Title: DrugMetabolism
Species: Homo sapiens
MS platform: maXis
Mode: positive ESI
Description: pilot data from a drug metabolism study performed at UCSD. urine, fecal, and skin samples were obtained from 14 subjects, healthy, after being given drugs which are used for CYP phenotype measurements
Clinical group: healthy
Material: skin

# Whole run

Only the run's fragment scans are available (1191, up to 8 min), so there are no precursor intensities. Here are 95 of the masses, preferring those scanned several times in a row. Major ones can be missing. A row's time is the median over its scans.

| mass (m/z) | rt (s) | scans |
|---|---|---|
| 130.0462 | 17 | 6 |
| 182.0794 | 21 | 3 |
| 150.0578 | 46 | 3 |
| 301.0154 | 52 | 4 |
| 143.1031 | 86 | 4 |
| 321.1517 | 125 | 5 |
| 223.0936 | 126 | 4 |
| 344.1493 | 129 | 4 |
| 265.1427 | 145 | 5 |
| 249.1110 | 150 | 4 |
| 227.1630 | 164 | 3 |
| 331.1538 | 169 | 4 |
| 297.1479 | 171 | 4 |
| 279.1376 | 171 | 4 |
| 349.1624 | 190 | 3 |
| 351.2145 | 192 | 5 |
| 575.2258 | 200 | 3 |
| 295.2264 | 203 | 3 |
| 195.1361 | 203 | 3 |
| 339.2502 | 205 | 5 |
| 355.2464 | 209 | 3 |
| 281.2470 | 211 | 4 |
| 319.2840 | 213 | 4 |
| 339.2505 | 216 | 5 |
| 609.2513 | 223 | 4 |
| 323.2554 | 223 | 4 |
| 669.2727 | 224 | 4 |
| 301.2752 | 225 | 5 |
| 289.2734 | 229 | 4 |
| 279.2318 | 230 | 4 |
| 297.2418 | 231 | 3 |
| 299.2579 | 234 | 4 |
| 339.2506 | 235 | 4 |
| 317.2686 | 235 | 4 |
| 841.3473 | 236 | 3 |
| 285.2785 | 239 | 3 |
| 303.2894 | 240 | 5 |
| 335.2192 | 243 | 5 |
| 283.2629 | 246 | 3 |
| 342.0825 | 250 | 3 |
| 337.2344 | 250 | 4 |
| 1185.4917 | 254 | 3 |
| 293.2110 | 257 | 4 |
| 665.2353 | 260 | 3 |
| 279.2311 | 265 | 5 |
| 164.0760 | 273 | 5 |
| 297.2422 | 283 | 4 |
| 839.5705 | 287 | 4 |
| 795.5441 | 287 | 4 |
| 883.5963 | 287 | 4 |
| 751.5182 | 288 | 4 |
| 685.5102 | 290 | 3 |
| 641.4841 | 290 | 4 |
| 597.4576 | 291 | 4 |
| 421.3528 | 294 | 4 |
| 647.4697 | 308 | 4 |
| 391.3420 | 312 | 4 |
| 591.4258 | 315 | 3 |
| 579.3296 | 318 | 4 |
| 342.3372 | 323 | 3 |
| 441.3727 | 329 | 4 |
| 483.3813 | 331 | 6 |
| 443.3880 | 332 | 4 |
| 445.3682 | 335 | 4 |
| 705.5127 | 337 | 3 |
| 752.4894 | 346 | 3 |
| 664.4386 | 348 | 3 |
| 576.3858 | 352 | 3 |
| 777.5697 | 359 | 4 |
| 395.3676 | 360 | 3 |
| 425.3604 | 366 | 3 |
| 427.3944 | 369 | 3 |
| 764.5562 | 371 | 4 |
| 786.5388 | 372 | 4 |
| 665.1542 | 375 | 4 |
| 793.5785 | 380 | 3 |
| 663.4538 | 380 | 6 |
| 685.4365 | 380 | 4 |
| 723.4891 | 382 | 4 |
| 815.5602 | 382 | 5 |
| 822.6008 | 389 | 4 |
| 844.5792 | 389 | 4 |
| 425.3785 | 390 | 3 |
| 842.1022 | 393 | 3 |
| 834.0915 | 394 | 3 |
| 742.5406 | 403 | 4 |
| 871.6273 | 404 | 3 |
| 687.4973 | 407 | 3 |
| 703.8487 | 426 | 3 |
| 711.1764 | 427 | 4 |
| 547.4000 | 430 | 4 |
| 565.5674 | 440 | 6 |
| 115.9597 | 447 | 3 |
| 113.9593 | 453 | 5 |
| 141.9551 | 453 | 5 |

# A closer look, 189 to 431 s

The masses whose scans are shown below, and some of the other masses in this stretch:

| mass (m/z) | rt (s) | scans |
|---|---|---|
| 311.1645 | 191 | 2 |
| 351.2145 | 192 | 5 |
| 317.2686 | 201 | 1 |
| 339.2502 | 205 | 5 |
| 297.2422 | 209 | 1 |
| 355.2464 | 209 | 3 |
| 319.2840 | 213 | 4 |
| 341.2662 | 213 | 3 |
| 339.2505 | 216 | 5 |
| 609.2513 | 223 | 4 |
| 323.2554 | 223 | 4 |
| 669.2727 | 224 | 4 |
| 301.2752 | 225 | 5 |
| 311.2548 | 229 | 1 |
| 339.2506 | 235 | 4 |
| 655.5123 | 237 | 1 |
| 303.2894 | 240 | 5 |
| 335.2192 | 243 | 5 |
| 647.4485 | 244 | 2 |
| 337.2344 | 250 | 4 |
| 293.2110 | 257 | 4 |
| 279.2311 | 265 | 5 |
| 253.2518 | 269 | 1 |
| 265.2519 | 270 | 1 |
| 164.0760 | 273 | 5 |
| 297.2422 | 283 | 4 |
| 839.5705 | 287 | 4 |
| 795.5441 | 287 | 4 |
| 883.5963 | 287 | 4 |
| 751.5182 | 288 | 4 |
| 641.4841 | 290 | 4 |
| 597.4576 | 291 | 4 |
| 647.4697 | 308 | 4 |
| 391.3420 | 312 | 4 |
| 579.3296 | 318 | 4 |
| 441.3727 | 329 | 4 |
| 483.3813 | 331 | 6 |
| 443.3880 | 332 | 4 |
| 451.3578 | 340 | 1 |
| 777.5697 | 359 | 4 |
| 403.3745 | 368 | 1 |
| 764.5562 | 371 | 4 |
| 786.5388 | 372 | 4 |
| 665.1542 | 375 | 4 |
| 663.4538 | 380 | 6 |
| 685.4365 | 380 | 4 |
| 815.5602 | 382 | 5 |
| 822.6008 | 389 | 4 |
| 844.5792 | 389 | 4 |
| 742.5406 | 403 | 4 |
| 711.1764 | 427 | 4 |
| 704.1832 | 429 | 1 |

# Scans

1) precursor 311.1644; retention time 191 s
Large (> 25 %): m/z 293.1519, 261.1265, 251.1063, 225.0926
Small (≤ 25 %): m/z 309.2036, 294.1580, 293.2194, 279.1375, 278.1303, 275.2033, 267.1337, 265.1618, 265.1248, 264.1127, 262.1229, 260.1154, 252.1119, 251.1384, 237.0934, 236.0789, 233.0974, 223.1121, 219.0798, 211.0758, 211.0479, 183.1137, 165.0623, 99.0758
Fragment formulas: 293.1519 C20H21O2+, 279.1375 C19H19O2+, 261.1265 C19H17O+, 251.1063 C17H15O2+, 233.0974 C17H13O+, 211.0758 C14H11O2+. Ion formula C20H23O3+; adduct and structure open. (p = 0.97)

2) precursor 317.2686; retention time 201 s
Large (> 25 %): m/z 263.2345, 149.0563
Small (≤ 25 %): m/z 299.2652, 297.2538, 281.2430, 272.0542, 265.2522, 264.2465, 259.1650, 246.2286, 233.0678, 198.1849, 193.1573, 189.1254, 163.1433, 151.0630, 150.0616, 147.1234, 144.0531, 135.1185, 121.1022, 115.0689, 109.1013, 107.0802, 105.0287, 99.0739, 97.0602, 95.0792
Peaks explained: 263.2345 C18H31O+, 121.1022 C9H13+, 109.1013 C8H13+. Ion formula probably C18H37O4+. Some main peaks are unassigned, so the spectrum may be mixed.

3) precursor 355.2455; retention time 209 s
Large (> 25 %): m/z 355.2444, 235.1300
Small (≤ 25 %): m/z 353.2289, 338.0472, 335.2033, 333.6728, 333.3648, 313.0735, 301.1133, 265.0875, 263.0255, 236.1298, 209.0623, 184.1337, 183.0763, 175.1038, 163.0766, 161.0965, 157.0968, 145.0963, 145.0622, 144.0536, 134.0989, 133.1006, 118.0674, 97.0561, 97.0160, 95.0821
Ion formula C18H36NaO5+; adduct and structure open. Another ion of the same compound would help confirm this.

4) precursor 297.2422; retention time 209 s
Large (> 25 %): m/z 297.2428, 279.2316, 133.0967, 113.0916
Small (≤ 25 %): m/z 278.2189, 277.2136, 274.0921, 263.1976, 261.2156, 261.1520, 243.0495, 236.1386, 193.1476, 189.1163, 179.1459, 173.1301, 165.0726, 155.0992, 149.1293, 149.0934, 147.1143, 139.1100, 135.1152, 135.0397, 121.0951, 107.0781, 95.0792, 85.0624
Assigned ions: 279.2316 C18H31O2+, 263.1976 C17H27O2+, 139.1100 C9H15O+, 135.1152 C10H15+. Ion formula C18H33O3+; adduct and structure open. Some main peaks are unassigned, so the spectrum may be mixed.

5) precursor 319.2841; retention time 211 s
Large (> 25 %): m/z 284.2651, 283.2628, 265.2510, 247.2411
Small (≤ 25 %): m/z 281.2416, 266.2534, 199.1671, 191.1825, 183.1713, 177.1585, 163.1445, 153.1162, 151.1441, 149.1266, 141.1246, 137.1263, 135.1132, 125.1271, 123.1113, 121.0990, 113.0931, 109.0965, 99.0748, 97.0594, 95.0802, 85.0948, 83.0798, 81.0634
Assigned product ions: 283.2628 C18H35O2+, 265.2510 C18H33O+, 247.2411 C18H31+, 121.0990 C9H13+. C18H39O4+; most likely C18H38O4 as [M+H]+. No structure assigned. (p = 0.96).
Ranked candidates for C18H38O4 [M+H]+: 0.07 octadecane-1,9,10,18-tetrol, OCCCCCCCCC(O)C(O)CCCCCCCCO; 0.03 octadecane-1,1,12,18-tetrol, OCCCCCCC(O)CCCCCCCCCCC(O)O; 0.03 OCCCCCCC(O)CCCCC(O)CCCCCCO (in silico); 0.87 something else

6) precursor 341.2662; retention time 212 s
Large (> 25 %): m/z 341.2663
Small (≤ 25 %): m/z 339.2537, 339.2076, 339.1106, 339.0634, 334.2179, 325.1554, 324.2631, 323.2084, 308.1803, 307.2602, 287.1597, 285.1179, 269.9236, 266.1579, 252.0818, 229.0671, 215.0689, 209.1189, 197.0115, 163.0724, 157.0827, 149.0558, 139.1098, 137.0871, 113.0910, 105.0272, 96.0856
Appears at about the same time as scan 5, and the two masses fit one molecule, C18H38O4, as [M+H]+ there and [M+Na]+ here. So this ion is probably C18H38NaO4+.

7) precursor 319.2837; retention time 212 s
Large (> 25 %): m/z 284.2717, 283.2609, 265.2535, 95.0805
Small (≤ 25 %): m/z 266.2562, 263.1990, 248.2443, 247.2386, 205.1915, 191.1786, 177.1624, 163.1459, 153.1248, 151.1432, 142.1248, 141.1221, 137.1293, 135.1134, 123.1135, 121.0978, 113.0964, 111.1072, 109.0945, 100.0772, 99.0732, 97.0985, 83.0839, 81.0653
Fragments: 283.2609 C18H35O2+, 265.2535 C18H33O+, 247.2386 C18H31+, 163.1459 C12H19+. C18H39O4+; most likely C18H38O4 as [M+H]+. No structure assigned. (p = 0.96).
Ranked candidates for C18H38O4 [M+H]+: 0.07 octadecane-1,9,10,18-tetrol, OCCCCCCCCC(O)C(O)CCCCCCCCO; 0.03 octadecane-1,1,12,18-tetrol, OCCCCCCC(O)CCCCCCCCCCC(O)O; 0.03 OCCCCCCC(O)CCCCC(O)CCCCCCO (in silico); 0.87 something else

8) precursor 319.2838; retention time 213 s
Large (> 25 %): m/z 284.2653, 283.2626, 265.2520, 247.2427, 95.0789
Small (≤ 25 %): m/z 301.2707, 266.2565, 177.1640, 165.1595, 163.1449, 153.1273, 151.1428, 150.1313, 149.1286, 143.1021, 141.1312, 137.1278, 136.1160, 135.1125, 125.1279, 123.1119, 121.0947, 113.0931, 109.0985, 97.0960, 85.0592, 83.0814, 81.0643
Assigned product ions: 283.2626 C18H35O2+, 265.2520 C18H33O+, 247.2427 C18H31+. C18H39O4+; most likely C18H38O4 as [M+H]+. No structure assigned. (p = 0.95).
Ranked candidates for C18H38O4 [M+H]+: 0.07 octadecane-1,9,10,18-tetrol, OCCCCCCCCC(O)C(O)CCCCCCCCO; 0.03 octadecane-1,1,12,18-tetrol, OCCCCCCC(O)CCCCCCCCCCC(O)O; 0.03 OCCCCCCC(O)CCCCC(O)CCCCCCO (in silico); 0.87 something else

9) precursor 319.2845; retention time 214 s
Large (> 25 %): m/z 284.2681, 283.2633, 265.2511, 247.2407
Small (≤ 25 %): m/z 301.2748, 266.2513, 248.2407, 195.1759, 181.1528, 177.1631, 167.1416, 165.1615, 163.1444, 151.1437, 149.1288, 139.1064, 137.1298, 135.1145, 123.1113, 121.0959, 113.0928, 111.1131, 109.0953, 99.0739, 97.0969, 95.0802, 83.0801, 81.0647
C18H39O4+; most likely C18H38O4 as [M+H]+. No structure assigned. (p = 0.97).
Ranked candidates for C18H38O4 [M+H]+: 0.07 octadecane-1,9,10,18-tetrol, OCCCCCCCCC(O)C(O)CCCCCCCCO; 0.03 octadecane-1,1,12,18-tetrol, OCCCCCCC(O)CCCCCCCCCCC(O)O; 0.03 OCCCCCCC(O)CCCCC(O)CCCCCCO (in silico); 0.87 something else

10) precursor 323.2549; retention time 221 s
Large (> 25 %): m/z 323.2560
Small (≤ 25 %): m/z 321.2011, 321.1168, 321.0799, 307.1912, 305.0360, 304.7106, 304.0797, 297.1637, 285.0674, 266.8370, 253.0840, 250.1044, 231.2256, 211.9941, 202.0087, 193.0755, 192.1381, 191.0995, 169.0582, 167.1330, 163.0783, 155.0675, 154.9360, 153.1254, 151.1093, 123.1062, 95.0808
Ion formula C18H36NaO3+; adduct and structure open. Another ion of the same compound would help confirm this.

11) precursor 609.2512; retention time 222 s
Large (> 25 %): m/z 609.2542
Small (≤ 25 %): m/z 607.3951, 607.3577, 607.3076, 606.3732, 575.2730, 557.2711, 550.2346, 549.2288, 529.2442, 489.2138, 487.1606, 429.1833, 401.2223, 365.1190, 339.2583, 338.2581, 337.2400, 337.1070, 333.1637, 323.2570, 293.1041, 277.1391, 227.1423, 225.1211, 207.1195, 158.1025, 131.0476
Ion formula C28H42NaO13+; adduct and structure open. (p = 0.91)

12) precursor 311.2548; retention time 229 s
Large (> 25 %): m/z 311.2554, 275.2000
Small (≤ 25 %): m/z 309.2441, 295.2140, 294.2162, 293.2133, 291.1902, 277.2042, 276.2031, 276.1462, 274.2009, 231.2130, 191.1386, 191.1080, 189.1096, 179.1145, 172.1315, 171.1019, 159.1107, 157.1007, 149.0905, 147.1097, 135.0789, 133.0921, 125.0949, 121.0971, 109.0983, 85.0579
Ion formula C17H36NaO3+; adduct and structure open. Another ion of the same compound would help confirm this.

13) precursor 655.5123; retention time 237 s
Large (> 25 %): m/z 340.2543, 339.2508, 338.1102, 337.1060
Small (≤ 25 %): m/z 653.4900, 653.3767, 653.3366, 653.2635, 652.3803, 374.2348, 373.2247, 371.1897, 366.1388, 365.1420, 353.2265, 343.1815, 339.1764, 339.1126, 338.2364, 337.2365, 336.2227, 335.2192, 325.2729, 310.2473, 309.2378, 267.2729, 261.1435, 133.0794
Ion formula C36H72NaO8+; adduct and structure open. (p = 0.98)

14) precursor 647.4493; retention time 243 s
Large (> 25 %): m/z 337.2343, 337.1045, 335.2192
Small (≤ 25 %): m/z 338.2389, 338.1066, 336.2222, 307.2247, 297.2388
Ion formula C36H64NaO8+; adduct and structure open. (p = 0.98)

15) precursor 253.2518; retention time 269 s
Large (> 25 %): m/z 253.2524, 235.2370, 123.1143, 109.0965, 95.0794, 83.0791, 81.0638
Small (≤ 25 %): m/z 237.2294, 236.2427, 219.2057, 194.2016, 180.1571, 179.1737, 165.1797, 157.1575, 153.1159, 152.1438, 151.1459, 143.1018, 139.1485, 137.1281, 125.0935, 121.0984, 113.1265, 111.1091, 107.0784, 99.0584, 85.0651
Assigned product ions: 157.1575 C10H21O+, 151.1459 C11H19+, 85.0651 C5H9O+. Ion formula probably C17H33O+. Some main peaks are unassigned, so the spectrum may be mixed.

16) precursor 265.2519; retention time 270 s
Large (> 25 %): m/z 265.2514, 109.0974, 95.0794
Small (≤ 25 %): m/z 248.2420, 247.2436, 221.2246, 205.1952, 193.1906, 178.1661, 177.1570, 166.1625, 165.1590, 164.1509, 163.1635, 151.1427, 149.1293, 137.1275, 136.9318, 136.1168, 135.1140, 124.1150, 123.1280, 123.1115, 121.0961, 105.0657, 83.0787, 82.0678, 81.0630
Assigned product ions: 221.2246 C16H29+, 205.1952 C15H25+. Ion formula probably C18H33O+.

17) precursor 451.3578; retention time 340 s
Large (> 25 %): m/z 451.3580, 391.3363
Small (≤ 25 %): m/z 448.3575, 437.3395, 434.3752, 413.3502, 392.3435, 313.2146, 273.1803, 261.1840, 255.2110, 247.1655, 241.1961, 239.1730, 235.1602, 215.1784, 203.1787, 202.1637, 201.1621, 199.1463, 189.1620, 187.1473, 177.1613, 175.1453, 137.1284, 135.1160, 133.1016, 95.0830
Fragments: 391.3363 C29H43+, 203.1787 C15H23+. Ion formula C31H47O2+; adduct and structure open. (p = 0.95). Class: Prenol lipids.
Ranked candidates for C31H48O3 [M+H-H2O]+: 0.13 methyl betulonate, C=C(C)C1CCC2(C(=O)OC)CCC3(C)C(CCC4C5(C)CCC(=O)C(C)(C)C5CCC43C)C12; 0.03 COC(=O)C12CCC(C)(C)CC1C1=CCC3C4(C)CC=CC(C)(C)C4CCC3(C)C1(C)CC2O; 0.84 something else

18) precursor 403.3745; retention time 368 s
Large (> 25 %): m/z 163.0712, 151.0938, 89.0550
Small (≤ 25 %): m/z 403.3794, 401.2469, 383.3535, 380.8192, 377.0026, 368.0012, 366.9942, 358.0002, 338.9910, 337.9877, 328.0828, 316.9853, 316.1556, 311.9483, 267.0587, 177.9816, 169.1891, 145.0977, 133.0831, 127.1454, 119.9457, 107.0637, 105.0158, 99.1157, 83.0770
Ion formula probably C24H51O4+. This scan alone may not settle the call. Some main peaks are unassigned, so the spectrum may be mixed.

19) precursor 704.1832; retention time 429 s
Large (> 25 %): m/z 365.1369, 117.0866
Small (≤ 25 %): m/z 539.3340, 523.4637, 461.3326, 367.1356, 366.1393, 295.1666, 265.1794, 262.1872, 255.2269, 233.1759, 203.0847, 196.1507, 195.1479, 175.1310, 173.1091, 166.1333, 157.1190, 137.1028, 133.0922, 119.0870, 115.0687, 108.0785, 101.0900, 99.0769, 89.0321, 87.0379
Fragments: 173.1091 C8H14FN2O+, 119.0870 C6H12FO+. Level 4: C25H28F3N9O12 | [M+H]+.

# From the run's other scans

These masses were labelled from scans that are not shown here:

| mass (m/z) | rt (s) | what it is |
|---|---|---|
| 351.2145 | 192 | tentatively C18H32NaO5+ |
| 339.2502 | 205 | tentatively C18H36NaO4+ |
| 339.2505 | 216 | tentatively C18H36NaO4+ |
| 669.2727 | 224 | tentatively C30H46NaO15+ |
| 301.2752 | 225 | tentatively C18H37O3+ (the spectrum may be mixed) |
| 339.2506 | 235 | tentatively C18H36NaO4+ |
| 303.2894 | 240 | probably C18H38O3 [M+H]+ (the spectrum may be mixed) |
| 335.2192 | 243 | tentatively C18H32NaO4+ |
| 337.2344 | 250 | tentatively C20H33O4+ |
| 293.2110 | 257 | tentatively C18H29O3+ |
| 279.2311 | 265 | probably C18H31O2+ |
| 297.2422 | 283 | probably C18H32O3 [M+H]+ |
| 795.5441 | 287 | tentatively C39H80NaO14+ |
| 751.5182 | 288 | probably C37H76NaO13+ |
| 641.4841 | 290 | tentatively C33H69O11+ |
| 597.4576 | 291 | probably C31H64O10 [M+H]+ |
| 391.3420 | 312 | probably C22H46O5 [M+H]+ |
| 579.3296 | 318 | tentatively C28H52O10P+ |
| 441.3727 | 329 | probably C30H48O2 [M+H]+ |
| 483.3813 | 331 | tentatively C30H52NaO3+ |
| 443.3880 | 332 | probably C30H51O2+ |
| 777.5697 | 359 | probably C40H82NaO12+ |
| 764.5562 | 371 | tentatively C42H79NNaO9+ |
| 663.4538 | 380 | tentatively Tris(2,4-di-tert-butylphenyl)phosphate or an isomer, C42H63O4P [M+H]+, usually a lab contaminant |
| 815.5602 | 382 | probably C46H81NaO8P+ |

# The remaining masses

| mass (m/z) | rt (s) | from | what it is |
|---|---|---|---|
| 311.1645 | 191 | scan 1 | C20H23O3+ |
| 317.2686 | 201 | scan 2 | tentatively C18H37O4+ (the spectrum may be mixed) |
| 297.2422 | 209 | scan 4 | probably C18H33O3+ (the spectrum may be mixed) |
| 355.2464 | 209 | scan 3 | probably C18H36NaO5+ |
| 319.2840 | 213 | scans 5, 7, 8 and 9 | probably C18H38O4 [M+H]+ |
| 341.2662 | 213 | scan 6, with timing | probably [M+Na]+ of the molecule that gives 319.2840 (C18H38O4) |
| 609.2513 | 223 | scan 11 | C28H42NaO13+ |
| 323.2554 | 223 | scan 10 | probably C18H36NaO3+ |
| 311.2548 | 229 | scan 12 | probably C17H36NaO3+ |
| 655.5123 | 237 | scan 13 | C36H72NaO8+ |
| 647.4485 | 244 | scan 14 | C36H64NaO8+ |
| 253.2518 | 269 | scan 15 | tentatively C17H33O+ (the spectrum may be mixed) |
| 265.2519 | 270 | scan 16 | tentatively C18H33O+ |
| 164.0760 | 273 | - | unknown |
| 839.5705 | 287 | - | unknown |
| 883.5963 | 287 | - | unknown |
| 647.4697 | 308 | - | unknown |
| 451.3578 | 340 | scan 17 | C31H47O2+ |
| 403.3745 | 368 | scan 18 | tentatively C24H51O4+ (the spectrum may be mixed) |
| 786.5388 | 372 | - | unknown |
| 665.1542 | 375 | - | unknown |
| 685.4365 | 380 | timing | probably [M+Na]+ of the molecule that gives 663.4538 (tentatively Tris(2,4-di-tert-butylphenyl)phosphate or an isomer), usually a lab contaminant |
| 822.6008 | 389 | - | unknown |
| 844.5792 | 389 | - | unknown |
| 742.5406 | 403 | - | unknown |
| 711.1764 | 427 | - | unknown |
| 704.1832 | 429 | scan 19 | probably C25H28F3N9O12 [M+H]+ |

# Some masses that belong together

- At 213 s, 2 masses probably come from one molecule, C18H38O4: 319.2840 [M+H]+ and 341.2662 [M+Na]+.
- At 380 s, 2 masses probably come from one molecule, tentatively Tris(2,4-di-tert-butylphenyl)phosphate or an isomer (C42H63O4P), usually a lab contaminant: 663.4538 [M+H]+ and 685.4365 [M+Na]+.